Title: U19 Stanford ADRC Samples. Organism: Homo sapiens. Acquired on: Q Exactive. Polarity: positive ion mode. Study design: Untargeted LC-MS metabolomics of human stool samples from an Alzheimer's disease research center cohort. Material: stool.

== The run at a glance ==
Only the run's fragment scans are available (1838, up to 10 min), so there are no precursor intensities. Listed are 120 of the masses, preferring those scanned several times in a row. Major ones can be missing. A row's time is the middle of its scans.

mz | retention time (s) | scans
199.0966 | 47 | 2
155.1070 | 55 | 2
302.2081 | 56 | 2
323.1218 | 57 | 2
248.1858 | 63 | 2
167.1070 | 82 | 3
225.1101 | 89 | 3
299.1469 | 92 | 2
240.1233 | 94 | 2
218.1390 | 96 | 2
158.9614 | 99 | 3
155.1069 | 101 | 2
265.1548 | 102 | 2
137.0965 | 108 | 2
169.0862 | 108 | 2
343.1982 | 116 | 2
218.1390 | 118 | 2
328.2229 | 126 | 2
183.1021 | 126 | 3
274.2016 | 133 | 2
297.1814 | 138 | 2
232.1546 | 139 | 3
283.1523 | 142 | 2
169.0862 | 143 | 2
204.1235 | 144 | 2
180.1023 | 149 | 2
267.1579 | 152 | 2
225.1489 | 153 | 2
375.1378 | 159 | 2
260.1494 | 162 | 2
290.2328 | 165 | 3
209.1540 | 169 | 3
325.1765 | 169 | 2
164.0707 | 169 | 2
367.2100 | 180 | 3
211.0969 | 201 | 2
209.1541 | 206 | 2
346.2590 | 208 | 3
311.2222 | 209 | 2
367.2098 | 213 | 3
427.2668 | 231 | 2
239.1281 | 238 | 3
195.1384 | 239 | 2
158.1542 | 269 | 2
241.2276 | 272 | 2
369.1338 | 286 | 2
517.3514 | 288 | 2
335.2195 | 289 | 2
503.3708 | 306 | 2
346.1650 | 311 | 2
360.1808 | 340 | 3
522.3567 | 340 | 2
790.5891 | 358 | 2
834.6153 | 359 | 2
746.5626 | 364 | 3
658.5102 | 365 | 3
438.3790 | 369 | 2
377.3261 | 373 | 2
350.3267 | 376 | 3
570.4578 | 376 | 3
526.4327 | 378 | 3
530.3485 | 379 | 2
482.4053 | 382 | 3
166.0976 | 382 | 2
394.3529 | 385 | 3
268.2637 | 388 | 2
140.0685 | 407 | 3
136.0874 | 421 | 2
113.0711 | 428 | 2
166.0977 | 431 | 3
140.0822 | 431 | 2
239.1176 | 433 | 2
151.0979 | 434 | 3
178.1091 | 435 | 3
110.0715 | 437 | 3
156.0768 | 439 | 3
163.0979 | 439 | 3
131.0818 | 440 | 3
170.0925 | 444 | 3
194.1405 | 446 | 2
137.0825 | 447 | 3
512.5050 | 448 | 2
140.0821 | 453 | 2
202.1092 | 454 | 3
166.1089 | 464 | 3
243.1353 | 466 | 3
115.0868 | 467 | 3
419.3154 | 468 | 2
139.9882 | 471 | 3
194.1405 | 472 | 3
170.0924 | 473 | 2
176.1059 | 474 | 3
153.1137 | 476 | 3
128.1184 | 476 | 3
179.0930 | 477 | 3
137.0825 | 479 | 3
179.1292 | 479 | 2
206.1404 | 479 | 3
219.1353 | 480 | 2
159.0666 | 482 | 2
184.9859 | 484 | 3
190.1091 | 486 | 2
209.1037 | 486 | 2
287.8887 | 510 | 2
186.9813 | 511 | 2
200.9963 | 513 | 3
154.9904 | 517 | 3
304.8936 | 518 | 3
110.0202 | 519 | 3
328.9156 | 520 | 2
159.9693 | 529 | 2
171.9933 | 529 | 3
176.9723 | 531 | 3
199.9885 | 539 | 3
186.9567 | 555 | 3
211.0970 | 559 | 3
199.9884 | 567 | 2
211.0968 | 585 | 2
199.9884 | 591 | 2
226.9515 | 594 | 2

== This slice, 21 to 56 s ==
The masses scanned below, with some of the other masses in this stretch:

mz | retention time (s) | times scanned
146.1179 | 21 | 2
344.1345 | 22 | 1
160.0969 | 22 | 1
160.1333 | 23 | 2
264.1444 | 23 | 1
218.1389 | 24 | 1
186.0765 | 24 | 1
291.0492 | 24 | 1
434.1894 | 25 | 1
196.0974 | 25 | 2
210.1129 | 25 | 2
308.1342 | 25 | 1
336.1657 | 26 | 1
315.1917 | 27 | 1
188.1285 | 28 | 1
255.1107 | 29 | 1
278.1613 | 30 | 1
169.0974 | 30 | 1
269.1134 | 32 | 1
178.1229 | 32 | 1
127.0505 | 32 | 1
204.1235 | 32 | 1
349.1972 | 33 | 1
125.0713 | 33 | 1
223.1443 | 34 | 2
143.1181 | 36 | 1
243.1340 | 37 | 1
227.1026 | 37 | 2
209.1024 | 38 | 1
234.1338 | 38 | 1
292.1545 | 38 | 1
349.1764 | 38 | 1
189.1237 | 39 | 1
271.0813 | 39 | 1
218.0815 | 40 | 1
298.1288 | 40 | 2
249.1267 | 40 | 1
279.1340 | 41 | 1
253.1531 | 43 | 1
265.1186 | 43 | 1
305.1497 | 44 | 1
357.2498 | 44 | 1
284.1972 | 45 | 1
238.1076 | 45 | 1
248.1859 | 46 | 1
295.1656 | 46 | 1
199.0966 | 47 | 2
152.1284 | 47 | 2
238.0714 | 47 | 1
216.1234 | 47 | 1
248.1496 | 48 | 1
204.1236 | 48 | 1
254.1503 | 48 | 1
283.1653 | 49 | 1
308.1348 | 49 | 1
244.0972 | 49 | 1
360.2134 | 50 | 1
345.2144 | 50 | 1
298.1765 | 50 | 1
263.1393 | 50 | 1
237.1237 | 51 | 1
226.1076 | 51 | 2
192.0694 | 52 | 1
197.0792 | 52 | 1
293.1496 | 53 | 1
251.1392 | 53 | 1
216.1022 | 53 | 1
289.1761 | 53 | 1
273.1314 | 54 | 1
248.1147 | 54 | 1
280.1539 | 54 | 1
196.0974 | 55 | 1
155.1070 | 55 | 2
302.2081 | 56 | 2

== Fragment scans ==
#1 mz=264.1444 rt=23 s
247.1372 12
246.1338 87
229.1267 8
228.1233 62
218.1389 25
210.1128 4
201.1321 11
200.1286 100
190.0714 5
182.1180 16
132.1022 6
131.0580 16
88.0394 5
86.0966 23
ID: Level 3: related to the [M+H]+ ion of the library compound, CC(C)CC(NC(C=O)C(O)C(O)C(O)CO)C(=O)O, with -CH2O (-30.0106 Da). That gives C11H21NO6 ([M+H]+). The formula is firmer than the structure.

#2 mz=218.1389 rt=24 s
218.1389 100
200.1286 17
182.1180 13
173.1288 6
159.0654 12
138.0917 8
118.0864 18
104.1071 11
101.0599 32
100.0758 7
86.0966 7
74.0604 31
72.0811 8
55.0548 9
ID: Composition C10H20NO4+; not identified further. (p = 1.00)

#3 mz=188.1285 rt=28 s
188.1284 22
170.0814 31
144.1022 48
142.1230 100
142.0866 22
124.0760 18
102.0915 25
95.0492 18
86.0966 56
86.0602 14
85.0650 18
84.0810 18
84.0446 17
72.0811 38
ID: Assigned product ions: 144.1022 C7H14NO2+, 142.1230 C8H16NO+, 86.0966 C5H12N+. Composition C9H18NO3+; not identified further. (p = 1.00) Class: Carboxylic acids and derivatives.

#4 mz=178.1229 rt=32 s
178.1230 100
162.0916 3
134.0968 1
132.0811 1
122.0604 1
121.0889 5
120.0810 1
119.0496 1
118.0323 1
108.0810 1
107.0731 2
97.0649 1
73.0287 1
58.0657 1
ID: Composition C11H16NO+; not identified further. (p = 1.00)

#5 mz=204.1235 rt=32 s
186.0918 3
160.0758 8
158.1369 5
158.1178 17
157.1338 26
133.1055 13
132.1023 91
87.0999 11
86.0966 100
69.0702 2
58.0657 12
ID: Fragment formulas: 158.1178 C8H16NO2+, 132.1023 C6H14NO2+, 86.0966 C5H12N+, 58.0657 C3H8N+. Composition C9H18NO4+; not identified further. (p = 1.00) Class: Carboxylic acids and derivatives.

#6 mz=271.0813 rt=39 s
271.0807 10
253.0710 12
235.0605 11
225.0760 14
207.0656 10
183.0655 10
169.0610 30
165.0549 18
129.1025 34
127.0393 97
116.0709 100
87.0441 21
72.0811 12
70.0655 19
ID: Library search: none. No formula scored well. Neutral losses: H2O to 253.0710, 2 H2O to 235.0605, CH2O2 to 225.0760, CH2O2 + H2O to 207.0656. By mass alone: 169.0610 C7H9N2O3+, 127.0393 C6H7O3+, 116.0709 C5H10NO2+, 87.0441 C4H7O2+, 70.0655 C4H8N+. Possible markers: 70.0655 (proline immonium).

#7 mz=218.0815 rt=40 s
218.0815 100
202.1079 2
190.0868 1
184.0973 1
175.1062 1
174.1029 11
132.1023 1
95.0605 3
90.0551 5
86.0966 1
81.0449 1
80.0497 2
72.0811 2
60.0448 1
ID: Ion formula probably C12H12NO3+. Another ion of the same compound would help confirm this.

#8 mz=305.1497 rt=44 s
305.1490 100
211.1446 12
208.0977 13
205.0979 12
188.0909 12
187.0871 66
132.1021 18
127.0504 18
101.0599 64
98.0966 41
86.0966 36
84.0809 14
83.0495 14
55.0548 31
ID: Fragment formulas: 187.0871 C11H11N2O+, 101.0599 C5H9O2+. Ion formula probably C16H21N2O4+. (p = 0.82)

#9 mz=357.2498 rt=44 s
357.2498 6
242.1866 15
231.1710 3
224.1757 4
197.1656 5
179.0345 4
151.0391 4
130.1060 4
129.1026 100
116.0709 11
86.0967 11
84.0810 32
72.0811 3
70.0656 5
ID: Fragment formulas: 242.1866 C12H24N3O2+, 129.1026 C6H13N2O+, 84.0810 C5H10N+. Tentatively Lys-Leu-Pro, CC(C)CC(NC(=O)C(N)CCCCN)C(=O)N1CCCC1C(=O)O or a related isomer (C17H32N4O4, [M+H]+). (p = 0.51). Class: Carboxylic acids and derivatives.
Candidates for C17H32N4O4 [M+H]+, with the chance of each: Lys-Leu-Pro, CC(C)CC(NC(=O)C(N)CCCCN)C(=O)N1CCCC1C(=O)O, p=0.22 | Lys-Ile-Pro, CCC(C)C(NC(=O)C(N)CCCCN)C(=O)N1CCCC1C(=O)O, p=0.15 | other, p=0.63

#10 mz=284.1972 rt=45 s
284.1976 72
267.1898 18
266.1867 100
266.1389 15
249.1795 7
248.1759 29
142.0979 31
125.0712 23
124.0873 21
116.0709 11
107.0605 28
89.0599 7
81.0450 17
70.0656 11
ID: Likely formula C14H25N3O3 ([M+H]+, ion C14H26N3O3+). (p = 0.89).
Candidates for C14H25N3O3 [M+H]+, with the chance of each: CCCCCC(O)CC(=O)NC(CO)Cc1cnc[nH]1 (in silico), p=0.06 | O=C(CCCCCCCO)NC(CO)Cc1cnc[nH]1 (in silico), p=0.03 | CCC(O)CCCCC(=O)NC(CO)Cc1cnc[nH]1 (in silico), p=0.03 | other, p=0.88

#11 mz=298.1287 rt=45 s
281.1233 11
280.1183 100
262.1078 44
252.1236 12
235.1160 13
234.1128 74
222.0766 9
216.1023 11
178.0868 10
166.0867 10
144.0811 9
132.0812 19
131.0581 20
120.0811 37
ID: Likely formula C14H19NO6 ([M+H]+, ion C14H20NO6+). (p = 0.96). Class: Carboxylic acids and derivatives.
Candidates for C14H19NO6 [M+H]+, with the chance of each: O=C(O)C(Cc1ccccc1)NCC1(O)OCC(O)C1O, p=0.24 | O=C(O)C(Cc1ccccc1)NCC(=O)C(O)C(O)CO, p=0.19 | other, p=0.57

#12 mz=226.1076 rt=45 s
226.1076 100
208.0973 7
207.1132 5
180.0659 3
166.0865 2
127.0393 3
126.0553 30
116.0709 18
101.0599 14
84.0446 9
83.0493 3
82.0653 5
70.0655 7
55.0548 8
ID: Composition C11H16NO4+; not identified further. (p = 0.98)

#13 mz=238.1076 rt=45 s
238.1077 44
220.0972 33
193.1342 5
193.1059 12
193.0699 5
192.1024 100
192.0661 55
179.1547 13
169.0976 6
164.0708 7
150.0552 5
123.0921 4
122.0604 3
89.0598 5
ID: Likely formula C12H15NO4 ([M+H]+, ion C12H16NO4+). (p = 0.94) Class: Carboxylic acids and derivatives.

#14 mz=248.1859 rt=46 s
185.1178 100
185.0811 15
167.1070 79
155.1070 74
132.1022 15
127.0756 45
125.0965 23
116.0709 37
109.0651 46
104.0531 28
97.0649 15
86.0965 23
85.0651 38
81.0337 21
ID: Composition C12H26NO4+; not identified further. (p = 0.94)

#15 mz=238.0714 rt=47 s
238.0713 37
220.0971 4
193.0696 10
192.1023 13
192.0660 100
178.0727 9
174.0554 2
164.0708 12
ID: Fragments: 192.0660 C10H10NO3+, 164.0708 C9H10NO2+. Likely formula C11H11NO5 ([M+H]+, ion C11H12NO5+). (p = 0.96)

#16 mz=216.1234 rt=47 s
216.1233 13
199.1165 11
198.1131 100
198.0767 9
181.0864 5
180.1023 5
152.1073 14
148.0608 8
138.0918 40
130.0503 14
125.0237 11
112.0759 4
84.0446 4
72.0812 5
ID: Likely formula C10H17NO4 ([M+H]+, ion C10H18NO4+). (p = 0.90).
Candidates for C10H17NO4 [M+H]+, with the chance of each: 2-(cyclopentylamino)pentanedioic acid, O=C(O)CCC(NC1CCCC1)C(=O)O, p=0.19 | other, p=0.81

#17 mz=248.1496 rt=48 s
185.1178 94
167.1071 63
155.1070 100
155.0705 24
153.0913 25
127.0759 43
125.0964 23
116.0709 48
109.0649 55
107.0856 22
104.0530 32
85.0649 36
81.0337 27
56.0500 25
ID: Fragment formulas: 185.1178 C10H17O3+, 167.1071 C10H15O2+, 155.1070 C9H15O2+, 109.0649 C7H9O+. Ion formula probably C11H22NO5+. (p = 0.81)

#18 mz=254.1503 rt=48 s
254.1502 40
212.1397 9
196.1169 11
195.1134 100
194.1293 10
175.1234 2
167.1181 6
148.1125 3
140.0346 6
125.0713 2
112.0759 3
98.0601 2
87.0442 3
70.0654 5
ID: Composition C12H20N3O3+; not identified further. (p = 0.99) Class: Carboxylic acids and derivatives.

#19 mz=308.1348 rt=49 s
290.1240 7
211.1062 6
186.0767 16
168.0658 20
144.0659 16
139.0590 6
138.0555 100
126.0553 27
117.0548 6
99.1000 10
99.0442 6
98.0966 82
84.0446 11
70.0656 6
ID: Peaks explained: 186.0767 C8H12NO4+, 168.0658 C8H10NO3+, 144.0659 C6H10NO3+, 138.0555 C7H8NO2+, 126.0553 C6H8NO2+, 98.0966 C6H12N+. Likely formula C12H21NO8 ([M+H]+, ion C12H22NO8+). (p = 0.94) Class: Organooxygen compounds.

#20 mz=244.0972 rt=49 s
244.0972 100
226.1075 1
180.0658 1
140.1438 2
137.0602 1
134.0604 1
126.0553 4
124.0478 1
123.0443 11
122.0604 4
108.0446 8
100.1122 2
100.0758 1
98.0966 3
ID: Likely formula C14H13NO3 ([M+H]+, ion C14H14NO3+). (p = 0.79)

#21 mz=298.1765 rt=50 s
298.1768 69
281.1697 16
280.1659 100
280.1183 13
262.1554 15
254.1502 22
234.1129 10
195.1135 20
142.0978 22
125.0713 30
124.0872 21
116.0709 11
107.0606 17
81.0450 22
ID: Assigned ions: 280.1659 C14H22N3O3+, 254.1502 C12H20N3O3+, 125.0713 C6H9N2O+. Likely formula C14H23N3O4 ([M+H]+, ion C14H24N3O4+). (p = 0.90). Class: Fatty Acyls.
Candidates for C14H23N3O4 [M+H]+, with the chance of each: O=C(O)CCCCCCC(=O)NC(CO)Cc1cnc[nH]1 (in silico), p=0.20 | other, p=0.80

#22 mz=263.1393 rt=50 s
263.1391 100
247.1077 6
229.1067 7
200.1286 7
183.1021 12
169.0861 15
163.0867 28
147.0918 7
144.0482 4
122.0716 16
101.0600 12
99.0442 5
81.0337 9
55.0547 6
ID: Ion formula probably C14H19N2O3+. This scan alone may not settle the call. (p = 0.69)

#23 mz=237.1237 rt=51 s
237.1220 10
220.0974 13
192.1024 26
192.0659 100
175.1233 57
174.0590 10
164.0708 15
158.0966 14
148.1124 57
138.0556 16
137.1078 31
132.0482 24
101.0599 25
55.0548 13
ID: Composition C12H17N2O3+; not identified further. (p = 0.98).
Candidates for C12H18N2O4 [M+H-H2O]+, with the chance of each: pyrraline, NC(CCCCn1c(C=O)ccc1CO)C(=O)O, p=0.15 | other, p=0.85

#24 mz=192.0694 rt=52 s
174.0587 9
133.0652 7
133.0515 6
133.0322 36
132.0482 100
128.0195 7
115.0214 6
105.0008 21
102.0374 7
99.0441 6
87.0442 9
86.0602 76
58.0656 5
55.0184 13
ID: Composition C7H14NO3S+; not identified further. (p = 0.99) Class: Carboxylic acids and derivatives.

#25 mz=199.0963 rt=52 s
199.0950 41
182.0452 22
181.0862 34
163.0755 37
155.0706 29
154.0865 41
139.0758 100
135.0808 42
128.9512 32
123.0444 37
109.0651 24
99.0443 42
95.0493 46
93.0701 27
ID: Elutes with scan 16, and the two masses fit one molecule, C10H17NO4, as [M+H]+ there and [M+H-NH3]+ here. So this ion is probably C10H15O4+.
Candidates for C10H14O4 [M+H]+, with the chance of each: 1-(2-methyl-5-oxooxolan-2-yl)pentane-1,4-dione, CC(=O)CCC(=O)C1(C)CCC(=O)O1, p=0.15 | other, p=0.85

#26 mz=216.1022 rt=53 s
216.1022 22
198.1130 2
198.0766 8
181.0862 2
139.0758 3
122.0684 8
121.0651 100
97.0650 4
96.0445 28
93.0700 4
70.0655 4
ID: Composition C13H14NO2+; not identified further. (p = 1.00)

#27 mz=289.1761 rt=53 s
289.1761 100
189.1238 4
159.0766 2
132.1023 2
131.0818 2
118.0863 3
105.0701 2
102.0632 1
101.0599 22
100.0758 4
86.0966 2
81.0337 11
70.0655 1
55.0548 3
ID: Composition C13H25N2O5+; not identified further. (p = 0.93)

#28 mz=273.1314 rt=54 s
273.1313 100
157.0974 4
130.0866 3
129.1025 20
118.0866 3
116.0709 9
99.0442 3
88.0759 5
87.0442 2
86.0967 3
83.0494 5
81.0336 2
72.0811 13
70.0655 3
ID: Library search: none. Tentative formulas, best first: C9H17N6O4+, score 0.11. By mass alone: 129.1025 C6H13N2O+, 116.0709 C5H10NO2+, 88.0759 C4H10NO+, 83.0494 C5H7O+, 72.0811 C4H10N+.

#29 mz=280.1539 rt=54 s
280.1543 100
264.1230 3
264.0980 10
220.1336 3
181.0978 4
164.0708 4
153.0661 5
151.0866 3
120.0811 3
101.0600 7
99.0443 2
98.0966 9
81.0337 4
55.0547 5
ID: Ion formula probably C15H22NO4+. This scan alone may not settle the call. (p = 0.80)

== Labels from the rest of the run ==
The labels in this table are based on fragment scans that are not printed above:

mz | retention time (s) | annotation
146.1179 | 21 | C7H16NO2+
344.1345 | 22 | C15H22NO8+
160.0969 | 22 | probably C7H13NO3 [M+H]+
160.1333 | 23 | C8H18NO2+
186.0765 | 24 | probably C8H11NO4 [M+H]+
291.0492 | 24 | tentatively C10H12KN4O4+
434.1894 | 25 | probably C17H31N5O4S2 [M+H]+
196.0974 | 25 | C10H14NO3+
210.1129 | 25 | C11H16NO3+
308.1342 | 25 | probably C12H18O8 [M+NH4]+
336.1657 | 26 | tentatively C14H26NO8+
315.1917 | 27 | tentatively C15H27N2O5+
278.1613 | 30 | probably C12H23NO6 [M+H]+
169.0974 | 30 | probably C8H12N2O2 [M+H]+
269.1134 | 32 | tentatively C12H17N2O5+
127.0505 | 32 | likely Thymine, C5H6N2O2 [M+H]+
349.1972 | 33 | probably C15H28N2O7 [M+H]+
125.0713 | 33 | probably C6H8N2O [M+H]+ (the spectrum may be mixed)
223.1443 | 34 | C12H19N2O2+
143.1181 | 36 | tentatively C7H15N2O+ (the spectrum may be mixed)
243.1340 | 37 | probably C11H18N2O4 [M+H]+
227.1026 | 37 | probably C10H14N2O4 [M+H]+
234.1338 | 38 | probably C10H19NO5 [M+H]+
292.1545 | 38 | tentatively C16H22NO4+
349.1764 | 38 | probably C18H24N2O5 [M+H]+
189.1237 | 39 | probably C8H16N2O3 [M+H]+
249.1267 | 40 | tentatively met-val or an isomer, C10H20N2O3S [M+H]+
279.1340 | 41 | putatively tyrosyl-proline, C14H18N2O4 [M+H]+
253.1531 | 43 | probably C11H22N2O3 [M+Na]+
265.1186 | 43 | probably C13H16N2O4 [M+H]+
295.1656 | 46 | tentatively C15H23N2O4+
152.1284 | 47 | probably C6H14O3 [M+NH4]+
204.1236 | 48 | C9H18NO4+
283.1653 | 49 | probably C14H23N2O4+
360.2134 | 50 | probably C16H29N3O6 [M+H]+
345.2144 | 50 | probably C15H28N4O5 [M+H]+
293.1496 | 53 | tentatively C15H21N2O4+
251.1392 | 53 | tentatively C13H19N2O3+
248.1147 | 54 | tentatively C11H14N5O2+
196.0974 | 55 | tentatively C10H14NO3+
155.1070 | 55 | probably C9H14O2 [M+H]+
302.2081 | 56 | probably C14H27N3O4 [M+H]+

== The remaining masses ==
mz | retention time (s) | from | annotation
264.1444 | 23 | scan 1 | probably C11H21NO6 [M+H]+
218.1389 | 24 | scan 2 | C10H20NO4+
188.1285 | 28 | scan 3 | C9H18NO3+
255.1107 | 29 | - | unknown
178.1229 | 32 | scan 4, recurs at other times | C11H16NO+ (perhaps background, or a peak's tail)
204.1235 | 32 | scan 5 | C9H18NO4+
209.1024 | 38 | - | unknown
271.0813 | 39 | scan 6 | unknown
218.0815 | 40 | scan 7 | tentatively C12H12NO3+
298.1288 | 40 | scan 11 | probably C14H19NO6 [M+H]+
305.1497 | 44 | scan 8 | tentatively C16H21N2O4+
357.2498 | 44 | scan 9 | tentatively Lys-Leu-Pro or an isomer, C17H32N4O4 [M+H]+
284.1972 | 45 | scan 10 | probably C14H25N3O3 [M+H]+
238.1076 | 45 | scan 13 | probably C12H15NO4 [M+H]+
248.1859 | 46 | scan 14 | C12H26NO4+
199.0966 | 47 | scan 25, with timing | probably [M+H-NH3]+ of the molecule that gives 216.1234 (C10H17NO4)
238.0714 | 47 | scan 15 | probably C11H11NO5 [M+H]+
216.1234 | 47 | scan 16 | probably C10H17NO4 [M+H]+
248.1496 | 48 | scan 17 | tentatively C11H22NO5+
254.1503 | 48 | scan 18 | C12H20N3O3+
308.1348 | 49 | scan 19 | probably C12H21NO8 [M+H]+
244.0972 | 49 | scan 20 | probably C14H13NO3 [M+H]+
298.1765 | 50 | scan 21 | probably C14H23N3O4 [M+H]+
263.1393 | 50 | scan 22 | tentatively C14H19N2O3+
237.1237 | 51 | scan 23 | C12H17N2O3+
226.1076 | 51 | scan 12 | C11H16NO4+
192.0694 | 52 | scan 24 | C7H14NO3S+
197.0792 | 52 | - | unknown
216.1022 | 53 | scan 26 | C13H14NO2+
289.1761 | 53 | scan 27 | C13H25N2O5+
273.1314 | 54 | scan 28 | unknown
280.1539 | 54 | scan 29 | tentatively C15H22NO4+

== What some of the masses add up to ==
- At 47 s, 2 masses probably come from one molecule, C10H17NO4: 216.1234 [M+H]+ and 199.0966 [M+H-NH3]+.